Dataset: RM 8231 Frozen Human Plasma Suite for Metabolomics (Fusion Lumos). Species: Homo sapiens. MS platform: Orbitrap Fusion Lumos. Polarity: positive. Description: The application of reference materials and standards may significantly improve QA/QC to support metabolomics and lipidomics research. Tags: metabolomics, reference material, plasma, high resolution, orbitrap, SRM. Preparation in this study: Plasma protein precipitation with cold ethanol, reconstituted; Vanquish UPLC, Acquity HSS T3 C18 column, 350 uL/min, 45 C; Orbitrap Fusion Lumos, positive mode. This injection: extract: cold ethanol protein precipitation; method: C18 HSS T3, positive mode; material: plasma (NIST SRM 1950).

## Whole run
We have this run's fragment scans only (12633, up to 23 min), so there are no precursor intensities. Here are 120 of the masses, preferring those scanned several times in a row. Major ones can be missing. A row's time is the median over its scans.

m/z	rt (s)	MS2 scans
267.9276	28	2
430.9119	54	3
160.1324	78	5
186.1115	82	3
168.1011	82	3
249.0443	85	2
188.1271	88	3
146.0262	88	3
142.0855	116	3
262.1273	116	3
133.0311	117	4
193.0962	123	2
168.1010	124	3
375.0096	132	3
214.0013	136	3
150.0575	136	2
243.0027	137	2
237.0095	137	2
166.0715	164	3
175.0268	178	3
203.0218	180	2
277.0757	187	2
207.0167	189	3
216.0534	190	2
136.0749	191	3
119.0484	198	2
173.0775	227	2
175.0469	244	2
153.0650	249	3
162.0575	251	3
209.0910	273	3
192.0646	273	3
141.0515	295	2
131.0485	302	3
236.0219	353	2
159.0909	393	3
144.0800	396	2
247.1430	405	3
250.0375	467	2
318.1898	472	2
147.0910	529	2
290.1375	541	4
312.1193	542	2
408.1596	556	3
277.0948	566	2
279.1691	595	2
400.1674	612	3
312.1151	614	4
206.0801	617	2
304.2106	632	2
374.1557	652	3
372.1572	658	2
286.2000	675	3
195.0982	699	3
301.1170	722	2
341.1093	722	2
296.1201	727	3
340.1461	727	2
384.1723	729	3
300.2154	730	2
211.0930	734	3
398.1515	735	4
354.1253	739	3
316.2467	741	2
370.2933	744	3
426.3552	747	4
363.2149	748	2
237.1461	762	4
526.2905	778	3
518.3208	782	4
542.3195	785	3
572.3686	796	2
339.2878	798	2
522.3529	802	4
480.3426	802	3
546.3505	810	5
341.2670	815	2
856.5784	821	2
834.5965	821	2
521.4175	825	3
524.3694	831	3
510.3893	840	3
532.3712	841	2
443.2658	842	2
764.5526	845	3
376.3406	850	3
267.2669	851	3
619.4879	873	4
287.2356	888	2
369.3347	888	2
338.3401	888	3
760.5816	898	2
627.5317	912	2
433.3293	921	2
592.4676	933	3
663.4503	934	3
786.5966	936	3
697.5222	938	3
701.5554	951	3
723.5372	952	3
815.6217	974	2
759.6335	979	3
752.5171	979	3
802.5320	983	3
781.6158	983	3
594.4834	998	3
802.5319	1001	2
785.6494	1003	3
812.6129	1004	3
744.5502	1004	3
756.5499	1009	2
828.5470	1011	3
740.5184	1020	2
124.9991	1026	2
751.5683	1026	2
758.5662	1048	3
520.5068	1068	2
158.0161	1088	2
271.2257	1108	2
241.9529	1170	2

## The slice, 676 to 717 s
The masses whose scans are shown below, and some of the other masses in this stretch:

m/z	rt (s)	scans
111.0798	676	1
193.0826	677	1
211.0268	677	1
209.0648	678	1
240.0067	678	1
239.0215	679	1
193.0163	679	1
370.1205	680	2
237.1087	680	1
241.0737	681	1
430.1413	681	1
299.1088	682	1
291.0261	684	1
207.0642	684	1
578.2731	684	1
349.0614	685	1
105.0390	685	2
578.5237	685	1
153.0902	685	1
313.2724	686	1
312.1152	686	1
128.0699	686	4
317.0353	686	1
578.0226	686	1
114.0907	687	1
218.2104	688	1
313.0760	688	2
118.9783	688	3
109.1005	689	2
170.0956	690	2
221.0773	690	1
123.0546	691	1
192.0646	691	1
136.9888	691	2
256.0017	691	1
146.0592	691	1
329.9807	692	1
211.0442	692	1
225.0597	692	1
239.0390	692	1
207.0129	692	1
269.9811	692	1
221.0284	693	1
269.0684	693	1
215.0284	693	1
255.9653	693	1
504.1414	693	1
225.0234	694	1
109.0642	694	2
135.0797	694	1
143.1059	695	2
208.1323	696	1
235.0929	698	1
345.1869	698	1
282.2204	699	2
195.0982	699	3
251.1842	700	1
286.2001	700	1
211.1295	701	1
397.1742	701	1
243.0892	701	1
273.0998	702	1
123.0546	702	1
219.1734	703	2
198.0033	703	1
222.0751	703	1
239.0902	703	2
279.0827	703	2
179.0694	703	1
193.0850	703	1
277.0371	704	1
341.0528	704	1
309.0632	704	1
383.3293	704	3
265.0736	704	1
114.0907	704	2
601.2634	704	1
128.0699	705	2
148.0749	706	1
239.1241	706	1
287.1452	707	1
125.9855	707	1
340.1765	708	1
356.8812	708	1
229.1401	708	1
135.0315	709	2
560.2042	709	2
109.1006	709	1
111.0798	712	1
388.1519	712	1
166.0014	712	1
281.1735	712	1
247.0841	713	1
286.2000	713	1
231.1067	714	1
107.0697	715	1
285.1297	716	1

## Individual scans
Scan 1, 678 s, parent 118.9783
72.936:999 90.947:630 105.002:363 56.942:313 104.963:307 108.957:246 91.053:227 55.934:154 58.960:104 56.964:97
Probably not a sample metabolite as such: iron adduct ion, FeC2H7O2+.

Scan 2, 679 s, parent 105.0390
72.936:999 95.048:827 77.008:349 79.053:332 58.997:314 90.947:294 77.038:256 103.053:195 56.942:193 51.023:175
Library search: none. Formula: undetermined. Mass differences fit C2H4 to 77.008, C2H6O to 58.997.

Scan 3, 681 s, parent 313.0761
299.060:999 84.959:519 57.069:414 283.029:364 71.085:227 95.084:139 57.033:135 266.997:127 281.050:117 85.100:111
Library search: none. Formula: undetermined. Mass differences fit CH4O to 281.050. By mass alone: 95.084 C7H11+, 85.100 C6H13+, 71.085 C5H11+, 57.069 C4H9+, 57.033 C3H5O+.

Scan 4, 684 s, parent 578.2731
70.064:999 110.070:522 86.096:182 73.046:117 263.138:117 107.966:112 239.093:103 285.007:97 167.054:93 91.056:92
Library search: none. Formula: undetermined. By mass alone: 110.070 C5H8N3+, 86.096 C5H12N+, 70.064 C4H8N+. Commonly read as 110.070 (histidine immonium), 86.096 (leucine or isoleucine immonium), 70.064 (proline immonium), though other structures fit.

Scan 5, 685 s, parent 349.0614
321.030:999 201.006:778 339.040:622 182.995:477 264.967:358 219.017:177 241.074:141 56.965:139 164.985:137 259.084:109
Likely metal adduct ion.

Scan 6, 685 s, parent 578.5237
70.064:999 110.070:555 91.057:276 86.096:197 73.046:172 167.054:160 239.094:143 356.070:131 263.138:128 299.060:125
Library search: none. Formula: undetermined. By mass alone: 110.070 C5H8N3+, 86.096 C5H12N+, 70.064 C4H8N+. Commonly read as 110.070 (histidine immonium), 86.096 (leucine or isoleucine immonium), 70.064 (proline immonium), though other structures fit.

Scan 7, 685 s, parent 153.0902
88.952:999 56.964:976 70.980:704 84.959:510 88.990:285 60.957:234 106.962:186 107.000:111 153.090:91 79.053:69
Ion C9H13O2+, likely [M+H]+ of C9H12O2; structure open. Much of the strong signal is not assigned to this ion.

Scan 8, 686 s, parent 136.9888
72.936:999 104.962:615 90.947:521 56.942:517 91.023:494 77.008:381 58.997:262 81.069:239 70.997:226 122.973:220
Probably not a sample metabolite as such: iron adduct ion, FeC2H9O3+.

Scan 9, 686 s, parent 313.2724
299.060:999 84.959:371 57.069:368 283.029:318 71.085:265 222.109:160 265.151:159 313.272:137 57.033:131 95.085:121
The ion is C19H37O3+. A better scan would help confirm this. Much of the strong signal is not assigned to this ion.

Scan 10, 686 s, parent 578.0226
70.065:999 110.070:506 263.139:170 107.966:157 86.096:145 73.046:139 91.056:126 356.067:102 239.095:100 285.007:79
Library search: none. Formula: undetermined. By mass alone: 110.070 C5H8N3+, 86.096 C5H12N+, 70.065 C4H8N+. Commonly read as 110.070 (histidine immonium), 70.065 (proline immonium), though other structures fit.

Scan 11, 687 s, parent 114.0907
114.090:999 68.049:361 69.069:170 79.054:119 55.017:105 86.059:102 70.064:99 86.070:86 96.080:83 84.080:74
The ion is C6H12NO+.
Peaks: 55.017 = C3H3O+ loss of C3H9N; 68.049 = C4H6N+ loss of C2H6O; 69.069 = C5H9+ loss of CH3NO; 70.064 = C4H8N+ loss of C2H4O; 79.054 = C6H7+ loss of H2O + NH3; 84.080 = C5H10N+ loss of CH2O; 86.059 = C4H8NO+ loss of C2H4; 96.080 = C6H10N+ loss of H2O; 114.090 = C6H12NO+ (precursor)

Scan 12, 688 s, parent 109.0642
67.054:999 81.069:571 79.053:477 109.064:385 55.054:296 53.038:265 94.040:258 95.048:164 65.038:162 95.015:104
The ion is C7H9O+.
Peaks: 53.038 = C4H5+ loss of C3H4O; 55.054 = C4H7+ loss of C3H2O; 65.038 = C5H5+ loss of C2H4O; 67.054 = C5H7+ loss of C2H2O; 79.053 = C6H7+ loss of CH2O; 81.069 = C6H9+ loss of CO; 94.040 = C6H6O+•; 95.048 = C6H7O+ loss of CH2; 109.064 = C7H9O+ (precursor)

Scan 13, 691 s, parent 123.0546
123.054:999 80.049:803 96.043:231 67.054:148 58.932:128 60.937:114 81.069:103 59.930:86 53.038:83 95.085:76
C6H6N2O, seen as [M+H]+; assigned to Nicotinamide, NC(=O)c1cccnc1. Class: Pyridines and derivatives.
Candidates for C6H6N2O [M+H]+, with the chance of each: Nicotinamide, NC(=O)c1cccnc1 (95%); none of these (5%)
Peaks: 53.038 = C4H5+ loss of C2H2N2O; 67.054 = C5H7+ loss of CN2O; 80.049 = C5H6N+ loss of HNCO; 96.043 = C5H6NO+ loss of HCN; 123.054 = C6H7N2O+ (precursor)

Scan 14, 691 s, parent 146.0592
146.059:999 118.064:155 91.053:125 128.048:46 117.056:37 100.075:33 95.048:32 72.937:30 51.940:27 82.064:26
The ion is C9H8NO+.
Peaks: 91.053 = C7H7+ loss of C2HNO; 117.056 = C8H7N+•; 118.064 = C8H8N+ loss of CO; 128.048 = C9H6N+ loss of H2O; 146.059 = C9H8NO+ (precursor)

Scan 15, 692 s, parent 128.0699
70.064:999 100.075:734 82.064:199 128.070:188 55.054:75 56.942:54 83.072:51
The ion is C6H10NO2+.
Peaks: 55.054 = C4H7+ loss of C2H3NO2; 70.064 = C4H8N+ loss of C2H2O2; 82.064 = C5H8N+ loss of CH2O2; 100.075 = C5H10NO+ loss of CO; 128.070 = C6H10NO2+ (precursor)

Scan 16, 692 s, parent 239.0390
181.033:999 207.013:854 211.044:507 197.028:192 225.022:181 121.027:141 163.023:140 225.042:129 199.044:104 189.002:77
Best formula C7H10O9 as [M+H]+; not identified further.
Peaks: 163.023 = C5H7O6+ loss of C2H4O3; 181.033 = C5H9O7+ loss of C2H2O2; 189.002 = C6H5O7+; 197.028 = C5H9O8+ loss of C2H2O; 207.013 = C6H7O8+ loss of CH4O; 211.044 = C6H11O8+ loss of CO; 225.022 = C6H9O9+ loss of CH2

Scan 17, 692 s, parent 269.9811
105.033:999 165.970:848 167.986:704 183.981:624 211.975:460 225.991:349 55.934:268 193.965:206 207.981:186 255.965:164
Likely inorganic or metal-containing ion.

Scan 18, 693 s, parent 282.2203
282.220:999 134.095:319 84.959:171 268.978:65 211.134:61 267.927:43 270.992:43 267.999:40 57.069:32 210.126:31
The ion is C20H28N+. Class: Benzene and substituted derivatives.
Candidates for C20H27N [M+H]+, with the chance of each: N-phenyl-4-(2,4,4-trimethylpentan-2-yl)aniline, CC(C)(C)CC(C)(C)c1ccc(Nc2ccccc2)cc1 (15%); DBDPA, CC(C)(C)c1ccc(Nc2ccc(C(C)(C)C)cc2)cc1 (4%); none of these (81%)
Peaks: 57.069 = C4H9+; 134.095 = C9H12N+; 210.126 = C15H16N+ loss of C5H12; 211.134 = C15H17N+•; 282.220 = C20H28N+ (precursor)

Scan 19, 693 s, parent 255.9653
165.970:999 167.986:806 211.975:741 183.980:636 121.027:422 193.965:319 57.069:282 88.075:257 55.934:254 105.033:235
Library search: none. Formula: undetermined. Mass differences fit CO2 to 211.975.

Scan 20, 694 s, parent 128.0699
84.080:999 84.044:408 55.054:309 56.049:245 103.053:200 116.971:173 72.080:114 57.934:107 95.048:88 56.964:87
The ion is C6H10NO2+.
Peaks: 55.054 = C4H7+ loss of C2H3NO2; 56.049 = C3H6N+ loss of C3H4O2; 72.080 = C4H10N+ loss of C2O2; 84.044 = C4H6NO+ loss of C2H4O; 84.080 = C5H10N+ loss of CO2

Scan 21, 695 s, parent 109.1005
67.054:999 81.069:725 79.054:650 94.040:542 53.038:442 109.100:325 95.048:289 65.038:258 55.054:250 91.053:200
The ion is C8H13+. Possibly formed in the source.
Peaks: 53.038 = C4H5+ loss of C4H8; 55.054 = C4H7+ loss of C4H6; 65.038 = C5H5+ loss of C3H8; 67.054 = C5H7+ loss of C3H6; 79.054 = C6H7+ loss of C2H6; 81.069 = C6H9+ loss of C2H4; 109.100 = C8H13+ (precursor)

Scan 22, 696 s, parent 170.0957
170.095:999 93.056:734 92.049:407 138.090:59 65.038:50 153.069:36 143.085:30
The ion is C12H12N+. Class: Benzene and substituted derivatives.
Peaks: 65.038 = C5H5+; 92.049 = C6H6N+ loss of C6H6; 93.056 = C6H7N+•; 143.085 = C11H11+ loss of HCN; 153.069 = C12H9+ loss of NH3; 170.095 = C12H12N+ (precursor)

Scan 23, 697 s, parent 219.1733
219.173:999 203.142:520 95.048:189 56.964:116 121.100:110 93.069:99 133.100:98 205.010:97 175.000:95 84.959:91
The ion is C15H23O+.
Candidates, with the chance of each: 3,5-Di-tert-butyl-4-hydroxybenzyl alcohol, CC(C)(C)c1cc(CO)cc(C(C)(C)C)c1O as [M+H-H2O]+ (19%); Muurolladie-3-One, CC1=CC2C(CC1=O)C(C)=CCC2C(C)C as [M+H]+ (4%); none of these (77%)
Peaks: 93.069 = C7H9+; 95.048 = C6H7O+; 121.100 = C9H13+ loss of C6H10O; 133.100 = C10H13+ loss of C5H10O; 203.142 = C14H19O+ loss of CH4; 219.173 = C15H23O+ (precursor)

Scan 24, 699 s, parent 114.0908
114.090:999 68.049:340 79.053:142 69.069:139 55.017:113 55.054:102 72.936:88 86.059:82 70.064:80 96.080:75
The ion is C6H12NO+.
Peaks: 55.017 = C3H3O+ loss of C3H9N; 55.054 = C4H7+ loss of C2H5NO; 68.049 = C4H6N+ loss of C2H6O; 69.069 = C5H9+ loss of CH3NO; 70.064 = C4H8N+ loss of C2H4O; 79.053 = C6H7+ loss of H2O + NH3; 86.059 = C4H8NO+ loss of C2H4; 96.080 = C6H10N+ loss of H2O; 114.090 = C6H12NO+ (precursor)

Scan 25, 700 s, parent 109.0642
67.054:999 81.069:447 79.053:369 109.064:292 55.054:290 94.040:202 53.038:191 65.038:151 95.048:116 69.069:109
The ion is C7H9O+.
Peaks: 53.038 = C4H5+ loss of C3H4O; 55.054 = C4H7+ loss of C3H2O; 65.038 = C5H5+ loss of C2H4O; 67.054 = C5H7+ loss of C2H2O; 79.053 = C6H7+ loss of CH2O; 81.069 = C6H9+ loss of CO; 94.040 = C6H6O+•; 95.048 = C6H7O+ loss of CH2; 109.064 = C7H9O+ (precursor)

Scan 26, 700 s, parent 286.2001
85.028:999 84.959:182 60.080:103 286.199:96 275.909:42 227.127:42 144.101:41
[M+H]+ of CAR 8:1, C15H27NO4 (rule-based lipid annotation).
Peaks: 60.080 = C3H10N+; 85.028 = C4H5O2+; 144.101 = C7H14NO2+; 286.199 = C15H28NO4+ (precursor)

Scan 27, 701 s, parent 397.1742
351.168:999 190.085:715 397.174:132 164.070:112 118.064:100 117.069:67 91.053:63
Tentative: Benazeprilat (C22H24N2O5, [M+H]+), O=C(O)CN1C(=O)C(NC(CCc2ccccc2)C(=O)O)CCc2ccccc21, or a close isomer. (Organic acids and derivatives > Carboxylic acids and derivatives).
Peaks: 91.053 = C7H7+; 117.069 = C9H9+; 118.064 = C8H8N+; 164.070 = C9H10NO2+; 190.085 = C11H12NO2+; 351.168 = C21H23N2O3+ loss of CH2O2; 397.174 = C22H25N2O5+ (precursor)

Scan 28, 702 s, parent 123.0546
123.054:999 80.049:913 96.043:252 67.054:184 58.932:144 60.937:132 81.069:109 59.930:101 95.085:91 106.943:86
C6H6N2O, seen as [M+H]+; assigned to Nicotinamide, NC(=O)c1cccnc1. Class: Pyridines and derivatives.
Candidates for C6H6N2O [M+H]+, with the chance of each: Nicotinamide, NC(=O)c1cccnc1 (95%); none of these (5%)
Peaks: 67.054 = C5H7+ loss of CN2O; 80.049 = C5H6N+ loss of HNCO; 96.043 = C5H6NO+ loss of HCN; 123.054 = C6H7N2O+ (precursor)

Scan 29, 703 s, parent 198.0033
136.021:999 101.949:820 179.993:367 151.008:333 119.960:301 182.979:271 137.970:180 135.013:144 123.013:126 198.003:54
Ion C8H8NOS2+, likely [M+H]+ of C8H7NOS2; structure open. Class: Benzothiazoles.
Candidates for C8H7NOS2 [M+H]+, with the chance of each: 2-methylsulfinyl-1,3-benzothiazole, CS(=O)c1nc2ccccc2s1 (in silico) (21%); none of these (79%)
Peaks: 123.013 = C6H5NS+•; 135.013 = C7H5NS+•; 136.021 = C7H6NS+ loss of CH2OS; 151.008 = C7H5NOS+•; 179.993 = C8H6NS2+ loss of H2O; 182.979 = C7H5NOS2+•; 198.003 = C8H8NOS2+ (precursor)

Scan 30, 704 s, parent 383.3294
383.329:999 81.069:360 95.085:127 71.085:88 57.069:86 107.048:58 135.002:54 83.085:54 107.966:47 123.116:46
Best ion formula, uncertain: C27H43O+.
Peaks: 57.069 = C4H9+; 71.085 = C5H11+; 81.069 = C6H9+; 83.085 = C6H11+; 95.085 = C7H11+; 107.048 = C7H7O+; 123.116 = C9H15+; 383.329 = C27H43O+ (precursor)

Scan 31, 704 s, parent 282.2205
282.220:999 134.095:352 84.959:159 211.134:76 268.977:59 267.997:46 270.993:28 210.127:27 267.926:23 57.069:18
The ion is C20H28N+. Class: Benzene and substituted derivatives.
Candidates for C20H27N [M+H]+, with the chance of each: N-phenyl-4-(2,4,4-trimethylpentan-2-yl)aniline, CC(C)(C)CC(C)(C)c1ccc(Nc2ccccc2)cc1 (15%); DBDPA, CC(C)(C)c1ccc(Nc2ccc(C(C)(C)C)cc2)cc1 (4%); none of these (81%)
Peaks: 57.069 = C4H9+; 134.095 = C9H12N+; 210.127 = C15H16N+ loss of C5H12; 211.134 = C15H17N+•; 282.220 = C20H28N+ (precursor)

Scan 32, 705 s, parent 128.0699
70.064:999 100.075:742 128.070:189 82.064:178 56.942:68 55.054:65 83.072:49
The ion is C6H10NO2+.
Candidates, with the chance of each: 5,6,7,7a-tetrahydro-3H-pyrrolo[1,2-c][1,3]oxazol-1-one, O=C1OCN2CCCC12 as [M+H]+ (12%); 1-(hydroxymethyl)pyrrolidine-2-carboxylic acid, O=C(O)C1CCCN1CO as [M+H-H2O]+ (8%); none of these (80%)
Peaks: 55.054 = C4H7+ loss of C2H3NO2; 70.064 = C4H8N+ loss of C2H2O2; 82.064 = C5H8N+ loss of CH2O2; 100.075 = C5H10NO+ loss of CO; 128.070 = C6H10NO2+ (precursor)

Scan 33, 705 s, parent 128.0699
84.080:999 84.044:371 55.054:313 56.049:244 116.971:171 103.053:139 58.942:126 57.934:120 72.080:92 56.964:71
The ion is C6H10NO2+.
Peaks: 55.054 = C4H7+ loss of C2H3NO2; 56.049 = C3H6N+ loss of C3H4O2; 72.080 = C4H10N+ loss of C2O2; 84.044 = C4H6NO+ loss of C2H4O; 84.080 = C5H10N+ loss of CO2

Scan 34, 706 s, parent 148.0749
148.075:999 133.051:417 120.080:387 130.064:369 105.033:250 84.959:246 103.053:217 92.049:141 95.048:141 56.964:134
Ion C9H10NO+, likely [M+H]+ of C9H9NO; structure open. Class: Indoles and derivatives.
Candidates for C9H9NO [M+H]+, with the chance of each: 3-methyl-2-oxindole, CC1C(O)=Nc2ccccc21 (26%); none of these (74%)
Peaks: 92.049 = C6H6N+ loss of C3H4O; 95.048 = C6H7O+ loss of C3H3N; 103.053 = C8H7+ loss of CH3NO; 105.033 = C7H5O+ loss of C2H5N; 120.080 = C8H10N+ loss of CO; 130.064 = C9H8N+ loss of H2O; 133.051 = C8H7NO+•; 148.075 = C9H10NO+ (precursor)

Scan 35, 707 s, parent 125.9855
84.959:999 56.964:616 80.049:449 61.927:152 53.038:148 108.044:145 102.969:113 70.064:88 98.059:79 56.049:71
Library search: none. Formula: undetermined.

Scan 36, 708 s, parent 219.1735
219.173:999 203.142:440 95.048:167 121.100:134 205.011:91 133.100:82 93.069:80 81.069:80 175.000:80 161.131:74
The ion is C15H23O+.
Candidates for C15H24O2 [M+H-H2O]+, with the chance of each: 3,5-Di-tert-butyl-4-hydroxybenzyl alcohol, CC(C)(C)c1cc(CO)cc(C(C)(C)C)c1O (28%); none of these (72%)
Peaks: 81.069 = C6H9+; 93.069 = C7H9+; 95.048 = C6H7O+; 121.100 = C9H13+ loss of C6H10O; 133.100 = C10H13+ loss of C5H10O; 161.131 = C12H17+ loss of C3H6O; 203.142 = C14H19O+ loss of CH4; 219.173 = C15H23O+ (precursor)

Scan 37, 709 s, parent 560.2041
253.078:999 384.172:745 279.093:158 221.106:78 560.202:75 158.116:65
Ion C27H34N3O8S+, likely [M+H]+ of C27H33N3O8S; structure open. Class: Benzothiazepines.
Candidates for C27H33N3O8S [M+H]+, with the chance of each: O=C(O)C1OC(OCCOCCN2CCN(C3=Nc4ccccc4Sc4ccccc43)CC2)C(O)C(O)C1O (in silico) (22%); O=COC1OC(OCCOCCN2CCN(C3=Nc4ccccc4Sc4ccccc43)CC2)C(O)C(O)C1O (3%); none of these (75%)
Peaks: 158.116 = C8H16NO2+; 221.106 = C15H13N2+; 253.078 = C15H13N2S+; 279.093 = C17H15N2S+; 384.172 = C21H26N3O2S+; 560.202 = C27H34N3O8S+ (precursor)

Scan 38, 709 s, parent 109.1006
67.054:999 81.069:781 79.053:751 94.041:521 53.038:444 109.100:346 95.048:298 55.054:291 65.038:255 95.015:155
The ion is C8H13+.
Peaks: 53.038 = C4H5+ loss of C4H8; 55.054 = C4H7+ loss of C4H6; 65.038 = C5H5+ loss of C3H8; 67.054 = C5H7+ loss of C3H6; 79.053 = C6H7+ loss of C2H6; 81.069 = C6H9+ loss of C2H4; 109.100 = C8H13+ (precursor)

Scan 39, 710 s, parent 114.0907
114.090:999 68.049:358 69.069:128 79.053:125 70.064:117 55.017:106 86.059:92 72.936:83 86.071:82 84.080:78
The ion is C6H12NO+.
Peaks: 55.017 = C3H3O+ loss of C3H9N; 68.049 = C4H6N+ loss of C2H6O; 69.069 = C5H9+ loss of CH3NO; 70.064 = C4H8N+ loss of C2H4O; 79.053 = C6H7+ loss of H2O + NH3; 84.080 = C5H10N+ loss of CH2O; 86.059 = C4H8NO+ loss of C2H4; 114.090 = C6H12NO+ (precursor)

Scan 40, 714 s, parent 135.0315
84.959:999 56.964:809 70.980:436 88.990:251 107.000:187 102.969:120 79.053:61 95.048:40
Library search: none. Formula: undetermined. Mass differences fit C2H4 to 107.000, C2H6O to 88.990.

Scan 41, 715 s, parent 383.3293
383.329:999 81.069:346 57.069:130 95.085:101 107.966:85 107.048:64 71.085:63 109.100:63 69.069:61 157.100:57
The ion is C27H43O+. Class: Steroids and steroid derivatives.
Peaks: 57.069 = C4H9+; 69.069 = C5H9+; 71.085 = C5H11+; 81.069 = C6H9+; 95.085 = C7H11+; 107.048 = C7H7O+; 109.100 = C8H13+; 157.100 = C12H13+; 383.329 = C27H43O+ (precursor)

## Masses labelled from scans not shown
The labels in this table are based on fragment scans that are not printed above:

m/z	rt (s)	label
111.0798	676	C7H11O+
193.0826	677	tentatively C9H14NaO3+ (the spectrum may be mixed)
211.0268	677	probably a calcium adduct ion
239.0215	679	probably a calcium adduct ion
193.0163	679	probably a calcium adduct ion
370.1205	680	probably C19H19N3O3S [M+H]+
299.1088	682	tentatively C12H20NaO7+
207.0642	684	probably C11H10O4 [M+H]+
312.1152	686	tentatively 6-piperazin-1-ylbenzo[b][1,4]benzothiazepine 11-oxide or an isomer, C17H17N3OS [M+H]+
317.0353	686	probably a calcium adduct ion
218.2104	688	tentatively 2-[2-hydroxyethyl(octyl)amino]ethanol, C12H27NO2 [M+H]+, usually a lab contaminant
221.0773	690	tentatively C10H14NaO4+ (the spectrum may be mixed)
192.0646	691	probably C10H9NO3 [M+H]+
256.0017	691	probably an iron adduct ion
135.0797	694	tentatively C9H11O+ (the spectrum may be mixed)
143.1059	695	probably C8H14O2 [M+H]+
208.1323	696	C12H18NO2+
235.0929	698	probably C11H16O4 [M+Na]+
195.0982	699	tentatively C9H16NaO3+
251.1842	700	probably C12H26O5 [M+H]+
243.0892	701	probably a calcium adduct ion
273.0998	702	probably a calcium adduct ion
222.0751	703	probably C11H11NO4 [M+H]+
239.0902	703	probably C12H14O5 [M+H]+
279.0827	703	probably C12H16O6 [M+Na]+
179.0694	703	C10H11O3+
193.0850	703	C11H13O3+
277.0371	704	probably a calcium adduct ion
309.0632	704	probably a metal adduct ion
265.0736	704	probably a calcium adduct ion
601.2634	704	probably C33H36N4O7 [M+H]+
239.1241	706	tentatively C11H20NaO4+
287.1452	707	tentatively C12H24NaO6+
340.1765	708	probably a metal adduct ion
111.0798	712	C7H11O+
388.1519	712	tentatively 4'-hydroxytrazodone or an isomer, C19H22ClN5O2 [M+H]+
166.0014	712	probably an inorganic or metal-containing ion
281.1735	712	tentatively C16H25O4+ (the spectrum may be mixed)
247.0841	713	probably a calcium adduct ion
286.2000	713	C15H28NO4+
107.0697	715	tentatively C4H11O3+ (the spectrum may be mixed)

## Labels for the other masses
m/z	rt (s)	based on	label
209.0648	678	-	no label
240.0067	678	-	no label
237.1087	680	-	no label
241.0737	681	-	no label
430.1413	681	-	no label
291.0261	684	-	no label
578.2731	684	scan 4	no label
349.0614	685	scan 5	probably a metal adduct ion
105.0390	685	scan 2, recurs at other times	no label (perhaps background, or a peak's tail)
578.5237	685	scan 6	no label
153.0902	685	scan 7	probably C9H12O2 [M+H]+ (the spectrum may be mixed)
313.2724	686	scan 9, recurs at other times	probably C19H37O3+ (the spectrum may be mixed) (perhaps background, or a peak's tail)
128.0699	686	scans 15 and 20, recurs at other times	C6H10NO2+ (perhaps background, or a peak's tail)
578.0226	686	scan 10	no label
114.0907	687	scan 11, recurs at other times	C6H12NO+ (perhaps background, or a peak's tail)
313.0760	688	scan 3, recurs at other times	no label (perhaps background, or a peak's tail)
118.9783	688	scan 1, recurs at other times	probably an iron adduct ion (perhaps background, or a peak's tail)
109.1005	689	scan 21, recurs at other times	C8H13+ (perhaps background, or a peak's tail)
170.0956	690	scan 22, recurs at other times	C12H12N+ (perhaps background, or a peak's tail)
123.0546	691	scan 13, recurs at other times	Nicotinamide, C6H6N2O [M+H]+ (perhaps background, or a peak's tail)
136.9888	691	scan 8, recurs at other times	probably an iron adduct ion (perhaps background, or a peak's tail)
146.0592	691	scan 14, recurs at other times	C9H8NO+ (perhaps background, or a peak's tail)
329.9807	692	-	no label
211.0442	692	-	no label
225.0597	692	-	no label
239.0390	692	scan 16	probably C7H10O9 [M+H]+
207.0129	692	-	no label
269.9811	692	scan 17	probably an inorganic or metal-containing ion
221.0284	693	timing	probably [M+H-H2O]+ of the molecule that gives 239.0390 (C7H10O9)
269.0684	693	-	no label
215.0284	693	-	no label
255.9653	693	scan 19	no label
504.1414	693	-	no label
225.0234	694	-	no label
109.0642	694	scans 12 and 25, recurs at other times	C7H9O+ (perhaps background, or a peak's tail)
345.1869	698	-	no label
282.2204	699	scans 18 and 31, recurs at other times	C20H28N+ (perhaps background, or a peak's tail)
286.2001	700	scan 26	CAR 8:1, C15H27NO4 [M+H]+
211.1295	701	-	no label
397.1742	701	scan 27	tentatively Benazeprilat or an isomer, C22H24N2O5 [M+H]+
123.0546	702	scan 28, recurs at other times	Nicotinamide, C6H6N2O [M+H]+ (perhaps background, or a peak's tail)
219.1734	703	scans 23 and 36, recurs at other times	C15H23O+ (perhaps background, or a peak's tail)
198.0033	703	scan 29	probably C8H7NOS2 [M+H]+
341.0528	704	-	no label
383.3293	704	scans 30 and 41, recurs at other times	tentatively C27H43O+ (perhaps background, or a peak's tail)
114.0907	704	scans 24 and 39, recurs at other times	C6H12NO+ (perhaps background, or a peak's tail)
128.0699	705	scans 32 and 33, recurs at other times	C6H10NO2+ (perhaps background, or a peak's tail)
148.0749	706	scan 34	probably C9H9NO [M+H]+
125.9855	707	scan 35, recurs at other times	no label (perhaps background, or a peak's tail)
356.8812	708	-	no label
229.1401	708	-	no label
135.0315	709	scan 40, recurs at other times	no label (perhaps background, or a peak's tail)
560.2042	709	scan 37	probably C27H33N3O8S [M+H]+
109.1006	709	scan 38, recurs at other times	C8H13+ (perhaps background, or a peak's tail)
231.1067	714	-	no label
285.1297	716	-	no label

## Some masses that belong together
- At 692 s, 2 masses probably come from one molecule, C7H10O9: 239.0390 [M+H]+ and 221.0284 [M+H-H2O]+.